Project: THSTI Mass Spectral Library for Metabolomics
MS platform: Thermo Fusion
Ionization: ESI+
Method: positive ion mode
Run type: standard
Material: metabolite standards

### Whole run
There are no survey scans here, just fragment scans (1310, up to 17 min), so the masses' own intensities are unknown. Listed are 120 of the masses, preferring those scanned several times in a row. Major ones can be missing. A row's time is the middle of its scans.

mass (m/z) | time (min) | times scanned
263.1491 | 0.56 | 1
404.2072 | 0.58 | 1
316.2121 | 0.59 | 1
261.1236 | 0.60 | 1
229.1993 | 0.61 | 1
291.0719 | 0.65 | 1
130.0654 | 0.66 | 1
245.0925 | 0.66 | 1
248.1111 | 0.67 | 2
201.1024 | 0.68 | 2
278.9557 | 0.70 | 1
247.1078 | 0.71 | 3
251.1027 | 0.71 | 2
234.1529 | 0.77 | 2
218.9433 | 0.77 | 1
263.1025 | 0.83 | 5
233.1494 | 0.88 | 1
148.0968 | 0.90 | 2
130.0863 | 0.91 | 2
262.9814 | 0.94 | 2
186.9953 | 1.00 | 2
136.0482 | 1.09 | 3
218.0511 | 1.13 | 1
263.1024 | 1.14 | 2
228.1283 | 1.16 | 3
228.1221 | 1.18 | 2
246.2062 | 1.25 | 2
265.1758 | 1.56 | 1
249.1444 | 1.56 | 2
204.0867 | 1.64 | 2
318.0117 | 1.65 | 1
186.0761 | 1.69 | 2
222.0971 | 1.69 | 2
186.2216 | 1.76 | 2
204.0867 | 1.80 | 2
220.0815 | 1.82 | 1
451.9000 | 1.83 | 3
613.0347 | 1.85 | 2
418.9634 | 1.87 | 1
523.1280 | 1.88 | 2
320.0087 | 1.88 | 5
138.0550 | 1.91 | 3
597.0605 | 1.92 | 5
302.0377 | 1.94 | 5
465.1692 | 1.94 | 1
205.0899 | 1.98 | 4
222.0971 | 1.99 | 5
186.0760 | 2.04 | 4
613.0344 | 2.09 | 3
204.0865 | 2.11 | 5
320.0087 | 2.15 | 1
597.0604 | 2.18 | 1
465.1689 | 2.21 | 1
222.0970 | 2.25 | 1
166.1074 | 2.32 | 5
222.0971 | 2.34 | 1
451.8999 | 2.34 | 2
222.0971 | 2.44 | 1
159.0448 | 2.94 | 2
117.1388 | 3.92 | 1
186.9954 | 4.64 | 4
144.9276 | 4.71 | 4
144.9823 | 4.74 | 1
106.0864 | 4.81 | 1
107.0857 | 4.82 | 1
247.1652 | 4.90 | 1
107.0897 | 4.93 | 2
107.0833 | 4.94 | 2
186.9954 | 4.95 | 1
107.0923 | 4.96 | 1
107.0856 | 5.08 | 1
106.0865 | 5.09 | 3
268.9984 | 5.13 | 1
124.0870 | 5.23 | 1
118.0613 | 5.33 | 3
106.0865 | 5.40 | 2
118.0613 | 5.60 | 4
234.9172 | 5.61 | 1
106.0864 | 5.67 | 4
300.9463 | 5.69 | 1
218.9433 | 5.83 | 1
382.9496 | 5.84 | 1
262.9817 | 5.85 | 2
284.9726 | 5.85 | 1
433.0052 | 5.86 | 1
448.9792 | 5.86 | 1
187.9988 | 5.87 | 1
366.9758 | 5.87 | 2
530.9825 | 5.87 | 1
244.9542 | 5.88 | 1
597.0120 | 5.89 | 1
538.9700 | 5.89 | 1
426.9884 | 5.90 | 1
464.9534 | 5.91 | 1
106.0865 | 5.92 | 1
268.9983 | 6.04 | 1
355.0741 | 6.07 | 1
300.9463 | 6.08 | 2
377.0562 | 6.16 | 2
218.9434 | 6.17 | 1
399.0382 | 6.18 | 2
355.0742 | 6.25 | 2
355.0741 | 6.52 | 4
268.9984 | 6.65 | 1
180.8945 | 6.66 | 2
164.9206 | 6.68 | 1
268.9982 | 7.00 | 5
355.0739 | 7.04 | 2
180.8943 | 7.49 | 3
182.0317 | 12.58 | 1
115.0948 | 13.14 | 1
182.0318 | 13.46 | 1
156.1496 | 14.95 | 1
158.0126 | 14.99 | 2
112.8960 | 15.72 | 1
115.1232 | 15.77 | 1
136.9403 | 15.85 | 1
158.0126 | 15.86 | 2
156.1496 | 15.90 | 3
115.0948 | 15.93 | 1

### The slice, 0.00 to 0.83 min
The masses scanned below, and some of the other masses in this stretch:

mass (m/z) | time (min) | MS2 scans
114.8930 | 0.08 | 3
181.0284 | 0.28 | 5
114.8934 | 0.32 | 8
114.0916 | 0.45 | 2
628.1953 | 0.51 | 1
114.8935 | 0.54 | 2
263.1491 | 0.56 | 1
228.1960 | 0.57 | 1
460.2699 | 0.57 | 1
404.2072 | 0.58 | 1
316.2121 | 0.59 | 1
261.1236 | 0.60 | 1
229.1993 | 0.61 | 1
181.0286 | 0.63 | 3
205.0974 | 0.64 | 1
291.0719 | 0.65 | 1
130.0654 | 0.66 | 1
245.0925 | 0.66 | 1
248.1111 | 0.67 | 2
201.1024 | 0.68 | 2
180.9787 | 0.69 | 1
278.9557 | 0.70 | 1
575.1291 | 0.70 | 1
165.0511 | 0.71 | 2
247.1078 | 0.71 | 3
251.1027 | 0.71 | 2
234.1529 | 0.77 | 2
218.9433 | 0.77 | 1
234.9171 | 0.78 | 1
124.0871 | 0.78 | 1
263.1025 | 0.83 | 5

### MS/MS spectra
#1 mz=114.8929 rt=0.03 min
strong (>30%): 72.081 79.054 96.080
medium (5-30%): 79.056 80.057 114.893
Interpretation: Unknown.

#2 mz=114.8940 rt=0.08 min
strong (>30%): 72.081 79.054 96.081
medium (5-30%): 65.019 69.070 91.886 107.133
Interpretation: Unknown.

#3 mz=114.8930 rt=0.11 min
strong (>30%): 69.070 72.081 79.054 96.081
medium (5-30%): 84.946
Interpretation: No annotation.

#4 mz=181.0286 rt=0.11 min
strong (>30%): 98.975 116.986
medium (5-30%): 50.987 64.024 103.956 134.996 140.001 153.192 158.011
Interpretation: Probably not a sample metabolite as such: calcium adduct ion, CaC6H9N2O2+.

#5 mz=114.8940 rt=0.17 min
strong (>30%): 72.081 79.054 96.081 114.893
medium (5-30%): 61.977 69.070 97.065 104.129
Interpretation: Not annotated.

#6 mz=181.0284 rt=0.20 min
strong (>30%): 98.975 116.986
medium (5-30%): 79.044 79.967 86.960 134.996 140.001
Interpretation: Probably not a sample metabolite as such: calcium adduct ion, CaC6H9N2O2+.

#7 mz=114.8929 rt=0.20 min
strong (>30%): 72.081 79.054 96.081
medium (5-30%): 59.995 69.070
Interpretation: Unassigned.

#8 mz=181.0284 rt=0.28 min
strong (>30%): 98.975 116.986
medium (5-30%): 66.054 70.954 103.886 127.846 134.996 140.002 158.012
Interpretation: Probably not a sample metabolite as such: calcium adduct ion, CaC6H9N2O2+.

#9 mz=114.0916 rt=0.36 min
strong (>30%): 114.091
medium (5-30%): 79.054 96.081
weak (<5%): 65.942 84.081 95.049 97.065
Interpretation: The ion is C6H12NO+.
Peak formulas, by exact mass:
- 79.054: C6H7+ loss of H2O + NH3
- 84.081: C5H10N+ loss of CH2O
- 96.081: C6H10N+ loss of H2O
- 97.065: C6H9O+ loss of NH3
- 114.091: C6H12NO+ precursor

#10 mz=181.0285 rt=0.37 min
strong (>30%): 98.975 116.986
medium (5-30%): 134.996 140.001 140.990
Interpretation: Probably not a sample metabolite as such: calcium adduct ion, CaC6H9N2O2+.

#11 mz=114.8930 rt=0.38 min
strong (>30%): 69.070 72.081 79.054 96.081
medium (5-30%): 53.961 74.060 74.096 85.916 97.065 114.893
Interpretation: No annotation.

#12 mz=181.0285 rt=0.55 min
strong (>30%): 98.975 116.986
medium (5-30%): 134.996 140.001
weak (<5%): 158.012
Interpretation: Probably not a sample metabolite as such: calcium adduct ion, CaC6H9N2O2+.

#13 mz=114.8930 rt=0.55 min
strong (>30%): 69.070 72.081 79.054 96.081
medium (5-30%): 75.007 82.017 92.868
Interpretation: Not annotated.

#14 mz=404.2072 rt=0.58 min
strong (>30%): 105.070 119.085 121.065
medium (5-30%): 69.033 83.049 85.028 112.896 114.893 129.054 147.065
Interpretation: Likely formula C22H26O6 ([M+NH4]+, ion C22H30NO6+).
Peak formulas, by exact mass:
- 69.033: C4H5O+
- 83.049: C5H7O+
- 85.028: C4H5O2+
- 105.070: C8H9+
- 119.085: C9H11+
- 121.065: C8H9O+
- 129.054: C6H9O3+
- 147.065: C6H11O4+
Chance of each structure for C22H26O6 [M+NH4]+:
- Cc1ccc(C2OC3COC(c4ccc(C)cc4)OC3C(C(O)CO)O2)cc1, p=0.47
- Cc1ccc(C2OCC(C(O)C(O)C3COC(c4ccc(C)cc4)O3)O2)cc1, p=0.09
- Cc1ccccc1C1OC2COC(c3ccccc3C)OC2C(C(O)CO)O1, p=0.04
- Cc1ccc(C2OCC(C3OC(c4ccc(C)cc4)OC3C(O)CO)O2)cc1, p=0.03
- other, p=0.37

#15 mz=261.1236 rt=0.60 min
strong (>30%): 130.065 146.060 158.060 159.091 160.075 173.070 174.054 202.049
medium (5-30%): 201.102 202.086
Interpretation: Likely formula C14H16N2O3 ([M+H]+, ion C14H17N2O3+).
Peak formulas, by exact mass:
- 130.065: C9H8N+ loss of C5H9NO3
- 146.060: C9H8NO+ loss of C5H9NO2
- 158.060: C10H8NO+ loss of C4H9NO2
- 159.091: C10H11N2+ loss of C4H6O3
- 160.075: C10H10NO+ loss of C4H7NO2
- 173.070: C10H9N2O+ loss of C4H8O2
- 174.054: C10H8NO2+ loss of C4H9NO
- 201.102: C12H13N2O+ loss of C2H4O2
- 202.049: C11H8NO3+ loss of C3H9N
- 202.086: C12H12NO2+ loss of C2H5NO
Chance of each structure for C14H16N2O3 [M+H]+:
- N-acetyl-N-[2-(5-hydroxy-1H-indol-3-yl)ethyl]acetamide, CC(=O)N(CCc1c[nH]c2ccc(O)cc12)C(C)=O, p=0.36
- CC(=O)CC(=O)NCCc1c[nH]c2ccc(O)cc12 (in silico), p=0.04
- other, p=0.60

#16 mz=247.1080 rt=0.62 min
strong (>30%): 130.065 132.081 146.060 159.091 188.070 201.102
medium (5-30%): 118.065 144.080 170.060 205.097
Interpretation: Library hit: N-Acetyltryptophan; C13H14N2O3; [M+H]+; CC(=O)NC(Cc1c[nH]c2ccccc12)C(=O)O. Class: Carboxylic acids and derivatives.
Peak formulas, by exact mass:
- 118.065: C8H8N+ loss of C5H7NO3
- 130.065: C9H8N+ indolylmethyl (quinolinium)
- 132.081: C9H10N+ loss of C4H5NO3
- 144.080: C10H10N+ loss of C3H5NO3
- 146.060: C9H8NO+ loss of C4H7NO2
- 159.091: C10H11N2+ tryptophan immonium
- 170.060: C11H8NO+ loss of C2H7NO2
- 188.070: C11H10NO2+ loss of C2H5NO
- 201.102: C12H13N2O+ loss of CH2O2
- 205.097: C11H13N2O2+ loss of C2H2O

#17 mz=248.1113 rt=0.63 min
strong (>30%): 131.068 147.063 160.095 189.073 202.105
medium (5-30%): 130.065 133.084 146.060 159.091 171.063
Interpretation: The ion is C13H15N2O3+. The selected precursor is its M+1 isotope peak.

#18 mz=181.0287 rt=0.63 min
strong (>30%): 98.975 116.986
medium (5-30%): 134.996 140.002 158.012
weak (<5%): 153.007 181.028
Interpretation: Probably not a sample metabolite as such: calcium adduct ion, CaC6H9N2O2+.

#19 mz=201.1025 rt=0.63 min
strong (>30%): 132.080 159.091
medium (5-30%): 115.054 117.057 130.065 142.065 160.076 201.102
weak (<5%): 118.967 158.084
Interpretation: The ion is C12H13N2O+.
Peak formulas, by exact mass:
- 115.054: C9H7+ loss of C3H6N2O
- 130.065: C9H8N+ loss of C3H5NO
- 132.080: C9H10N+ loss of C3H3NO
- 142.065: C10H8N+ loss of C2H5NO
- 159.091: C10H11N2+ loss of C2H2O
- 160.076: C10H10NO+ loss of C2H3N
- 201.102: C12H13N2O+ precursor

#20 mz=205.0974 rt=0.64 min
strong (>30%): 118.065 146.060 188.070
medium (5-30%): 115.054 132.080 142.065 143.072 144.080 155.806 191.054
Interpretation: [M+H]+ of Tryptophan (C11H12N2O2); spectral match. NC(Cc1c[nH]c2ccccc12)C(=O)O.
Peak formulas, by exact mass:
- 115.054: C9H7+ loss of C2H6N2O2
- 118.065: C8H8N+ loss of C3H5NO2
- 132.080: C9H10N+ loss of C2H3NO2
- 142.065: C10H8N+ loss of CH5NO2
- 143.072: C10H9N+•
- 144.080: C10H10N+ loss of CH3NO2
- 146.060: C9H8NO+ loss of C2H5NO
- 188.070: C11H10NO2+ loss of NH3

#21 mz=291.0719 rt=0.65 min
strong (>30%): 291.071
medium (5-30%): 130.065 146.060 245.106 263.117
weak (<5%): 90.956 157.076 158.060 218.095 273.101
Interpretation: Elutes with scan 16, and together they fit one molecule, C13H14N2O3, as [M+H]+ there and [M+2Na-H]+ here. From this scan alone: Fragments with one fitting formula: 130.065 C9H8N+. Possible markers: 130.065 (indole methylene).

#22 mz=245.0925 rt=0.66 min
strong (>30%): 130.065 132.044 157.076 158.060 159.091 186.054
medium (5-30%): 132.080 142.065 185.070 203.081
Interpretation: The ion is C13H13N2O3+.
Peak formulas, by exact mass:
- 130.065: C9H8N+ loss of C4H5NO3
- 132.044: C8H6NO+ loss of C5H7NO2
- 132.080: C9H10N+ loss of C4H3NO3
- 142.065: C10H8N+ loss of C3H5NO3
- 157.076: C10H9N2+ loss of C3H4O3
- 158.060: C10H8NO+ loss of C3H5NO2
- 159.091: C10H11N2+ loss of C3H2O3
- 185.070: C11H9N2O+ loss of C2H4O2
- 186.054: C11H8NO2+ loss of C2H5NO
- 203.081: C11H11N2O2+ loss of C2H2O

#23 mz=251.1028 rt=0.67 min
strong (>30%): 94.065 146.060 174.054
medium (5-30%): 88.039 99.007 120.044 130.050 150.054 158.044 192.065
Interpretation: Level 3: C12H14N2O4 | [M+H]+ | N(C(C)=O)C(CC(=O)c1ccccc1N)C(=O)O or isomer.
Peak formulas, by exact mass:
- 88.039: C3H6NO2+ loss of C9H9NO2
- 94.065: C6H8N+ loss of C6H7NO4
- 99.007: C4H3O3+ loss of C8H12N2O
- 120.044: C7H6NO+ loss of C5H9NO3
- 130.050: C5H8NO3+ loss of C7H7NO
- 146.060: C9H8NO+ loss of C3H7NO3
- 150.054: C8H8NO2+ loss of C4H7NO2
- 158.044: C6H8NO4+ loss of C6H7N
- 174.054: C10H8NO2+ loss of C2H7NO2
- 192.065: C10H10NO3+ loss of C2H5NO

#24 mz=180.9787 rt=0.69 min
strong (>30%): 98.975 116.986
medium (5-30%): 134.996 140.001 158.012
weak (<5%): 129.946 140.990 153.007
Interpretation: Likely inorganic or metal-containing ion.

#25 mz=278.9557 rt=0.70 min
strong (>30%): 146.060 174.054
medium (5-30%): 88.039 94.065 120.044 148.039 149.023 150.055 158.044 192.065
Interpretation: No confident match or formula.

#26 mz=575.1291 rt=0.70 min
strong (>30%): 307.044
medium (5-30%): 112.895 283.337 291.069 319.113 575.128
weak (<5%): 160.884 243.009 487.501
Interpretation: Tentative composition C29H28BrN4O4+.
Peak formulas, by exact mass:
- 243.009: C4H12BrN4O3+
- 307.044: C14H16BrN2O+
- 575.128: C29H28BrN4O4+ precursor
Chance of each structure for C29H27BrN4O4 [M+H]+:
- Cc1ccc(COc2c(C=Nn3c(C4CCCCC4)nc4ccc(Br)cc4c3=O)cccc2[N+](=O)[O-])cc1, p=0.17
- Cc1ccc(COc2ccc(C=Nn3c(C4CCCCC4)nc4ccc(Br)cc4c3=O)cc2[N+](=O)[O-])cc1, p=0.06
- Cc1ccc(COc2ccc([N+](=O)[O-])cc2C=Nn2c(C3CCCCC3)nc3ccc(Br)cc3c2=O)cc1, p=0.05
- Cc1cccc(COc2ccc([N+](=O)[O-])cc2C=Nn2c(C3CCCCC3)nc3ccc(Br)cc3c2=O)c1, p=0.04
- other, p=0.68

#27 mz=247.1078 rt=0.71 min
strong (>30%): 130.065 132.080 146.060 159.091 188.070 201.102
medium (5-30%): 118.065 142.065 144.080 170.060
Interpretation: Level 2: N-Acetyltryptophan | C13H14N2O3 | [M+H]+ | CC(=O)NC(Cc1c[nH]c2ccccc12)C(=O)O.
Peak formulas, by exact mass:
- 118.065: C8H8N+ loss of C5H7NO3
- 130.065: C9H8N+ indolylmethyl (quinolinium)
- 132.080: C9H10N+ loss of C4H5NO3
- 142.065: C10H8N+ loss of C3H7NO3
- 144.080: C10H10N+ loss of C3H5NO3
- 146.060: C9H8NO+ loss of C4H7NO2
- 159.091: C10H11N2+ tryptophan immonium
- 170.060: C11H8NO+ loss of C2H7NO2
- 188.070: C11H10NO2+ loss of C2H5NO
- 201.102: C12H13N2O+ loss of CH2O2

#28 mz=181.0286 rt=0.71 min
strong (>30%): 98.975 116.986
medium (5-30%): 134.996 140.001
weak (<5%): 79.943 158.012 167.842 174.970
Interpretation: Probably not a sample metabolite as such: calcium adduct ion, CaC6H9N2O2+.

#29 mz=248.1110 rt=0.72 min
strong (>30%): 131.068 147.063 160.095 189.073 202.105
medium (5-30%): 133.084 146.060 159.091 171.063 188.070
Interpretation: The ion is C13H15N2O3+. The selected precursor is its M+1 isotope peak.

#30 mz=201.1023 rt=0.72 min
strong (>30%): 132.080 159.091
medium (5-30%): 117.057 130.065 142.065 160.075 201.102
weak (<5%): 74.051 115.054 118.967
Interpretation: The ion is C12H13N2O+.
Peak formulas, by exact mass:
- 130.065: C9H8N+ loss of C3H5NO
- 132.080: C9H10N+ loss of C3H3NO
- 142.065: C10H8N+ loss of C2H5NO
- 159.091: C10H11N2+ loss of C2H2O
- 160.075: C10H10NO+ loss of C2H3N
- 201.102: C12H13N2O+ precursor

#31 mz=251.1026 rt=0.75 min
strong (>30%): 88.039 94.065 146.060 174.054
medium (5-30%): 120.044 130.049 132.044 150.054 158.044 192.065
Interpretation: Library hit: CC(=O)NC(CC(=O)c1ccccc1N)C(=O)O; C12H14N2O4; [M+H]+.
Peak formulas, by exact mass:
- 88.039: C3H6NO2+ loss of C9H9NO2
- 94.065: C6H8N+ loss of C6H7NO4
- 120.044: C7H6NO+ loss of C5H9NO3
- 130.049: C5H8NO3+ loss of C7H7NO
- 132.044: C8H6NO+ loss of C4H9NO3
- 146.060: C9H8NO+ loss of C3H7NO3
- 150.054: C8H8NO2+ loss of C4H7NO2
- 158.044: C6H8NO4+ loss of C6H7N
- 174.054: C10H8NO2+ loss of C2H7NO2
- 192.065: C10H10NO3+ loss of C2H5NO

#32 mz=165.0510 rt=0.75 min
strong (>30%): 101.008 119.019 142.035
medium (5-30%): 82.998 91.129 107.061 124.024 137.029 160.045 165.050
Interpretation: Probably not a sample metabolite as such: magnesium adduct ion, MgC6H9N2O2+.

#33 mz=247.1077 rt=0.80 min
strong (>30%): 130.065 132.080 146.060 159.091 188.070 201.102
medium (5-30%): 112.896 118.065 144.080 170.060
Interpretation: [M+H]+ of N-Acetyltryptophan (C13H14N2O3); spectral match. CC(=O)NC(Cc1c[nH]c2ccccc12)C(=O)O. Class: Organic acids and derivatives / Carboxylic acids and derivatives.
Peak formulas, by exact mass:
- 118.065: C8H8N+ loss of C5H7NO3
- 130.065: C9H8N+ indolylmethyl (quinolinium)
- 132.080: C9H10N+ loss of C4H5NO3
- 144.080: C10H10N+ loss of C3H5NO3
- 146.060: C9H8NO+ loss of C4H7NO2
- 159.091: C10H11N2+ tryptophan immonium
- 170.060: C11H8NO+ loss of C2H7NO2
- 188.070: C11H10NO2+ loss of C2H5NO
- 201.102: C12H13N2O+ loss of CH2O2

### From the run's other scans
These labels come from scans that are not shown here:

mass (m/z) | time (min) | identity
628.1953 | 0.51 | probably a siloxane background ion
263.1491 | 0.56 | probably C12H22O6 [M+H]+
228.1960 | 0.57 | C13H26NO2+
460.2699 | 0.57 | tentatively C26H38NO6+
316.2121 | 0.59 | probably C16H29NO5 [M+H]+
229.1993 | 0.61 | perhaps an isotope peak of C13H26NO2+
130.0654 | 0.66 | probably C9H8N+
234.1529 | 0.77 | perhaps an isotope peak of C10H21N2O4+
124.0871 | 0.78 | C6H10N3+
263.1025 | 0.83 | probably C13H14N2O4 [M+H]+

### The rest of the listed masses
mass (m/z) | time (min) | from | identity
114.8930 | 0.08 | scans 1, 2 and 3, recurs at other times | unlabelled (perhaps background, or a peak's tail)
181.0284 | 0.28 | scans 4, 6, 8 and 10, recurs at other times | probably a calcium adduct ion (perhaps background, or a peak's tail)
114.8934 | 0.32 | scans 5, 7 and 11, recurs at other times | unlabelled (perhaps background, or a peak's tail)
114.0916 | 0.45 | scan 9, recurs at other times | C6H12NO+ (perhaps background, or a peak's tail)
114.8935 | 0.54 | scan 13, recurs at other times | unlabelled (perhaps background, or a peak's tail)
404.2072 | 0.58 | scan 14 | probably C22H26O6 [M+NH4]+
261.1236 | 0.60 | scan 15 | probably C14H16N2O3 [M+H]+
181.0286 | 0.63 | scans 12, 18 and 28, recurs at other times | probably a calcium adduct ion (perhaps background, or a peak's tail)
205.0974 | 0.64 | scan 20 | putatively Tryptophan, C11H12N2O2 [M+H]+
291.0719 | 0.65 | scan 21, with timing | probably [M+2Na-H]+ of the molecule that gives 247.1078 (putatively N-Acetyltryptophan)
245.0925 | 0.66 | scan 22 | C13H13N2O3+
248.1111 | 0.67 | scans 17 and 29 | perhaps an isotope peak of C13H15N2O3+
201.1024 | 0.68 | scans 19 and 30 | C12H13N2O+
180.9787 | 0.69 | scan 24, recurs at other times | probably an inorganic or metal-containing ion (perhaps background, or a peak's tail)
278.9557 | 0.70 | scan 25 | unlabelled
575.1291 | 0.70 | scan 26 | tentatively C29H28BrN4O4+
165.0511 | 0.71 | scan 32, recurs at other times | probably a magnesium adduct ion (perhaps background, or a peak's tail)
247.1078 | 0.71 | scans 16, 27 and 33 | putatively N-Acetyltryptophan, C13H14N2O3 [M+H]+
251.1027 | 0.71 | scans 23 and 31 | putatively CC(=O)NC(CC(=O)c1ccccc1N)C(=O)O, C12H14N2O4 [M+H]+
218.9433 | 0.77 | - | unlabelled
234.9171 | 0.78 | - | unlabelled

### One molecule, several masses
- At 0.71 min, 2 masses probably come from one molecule, putatively N-Acetyltryptophan (C13H14N2O3): 247.1078 [M+H]+ and 291.0719 [M+2Na-H]+.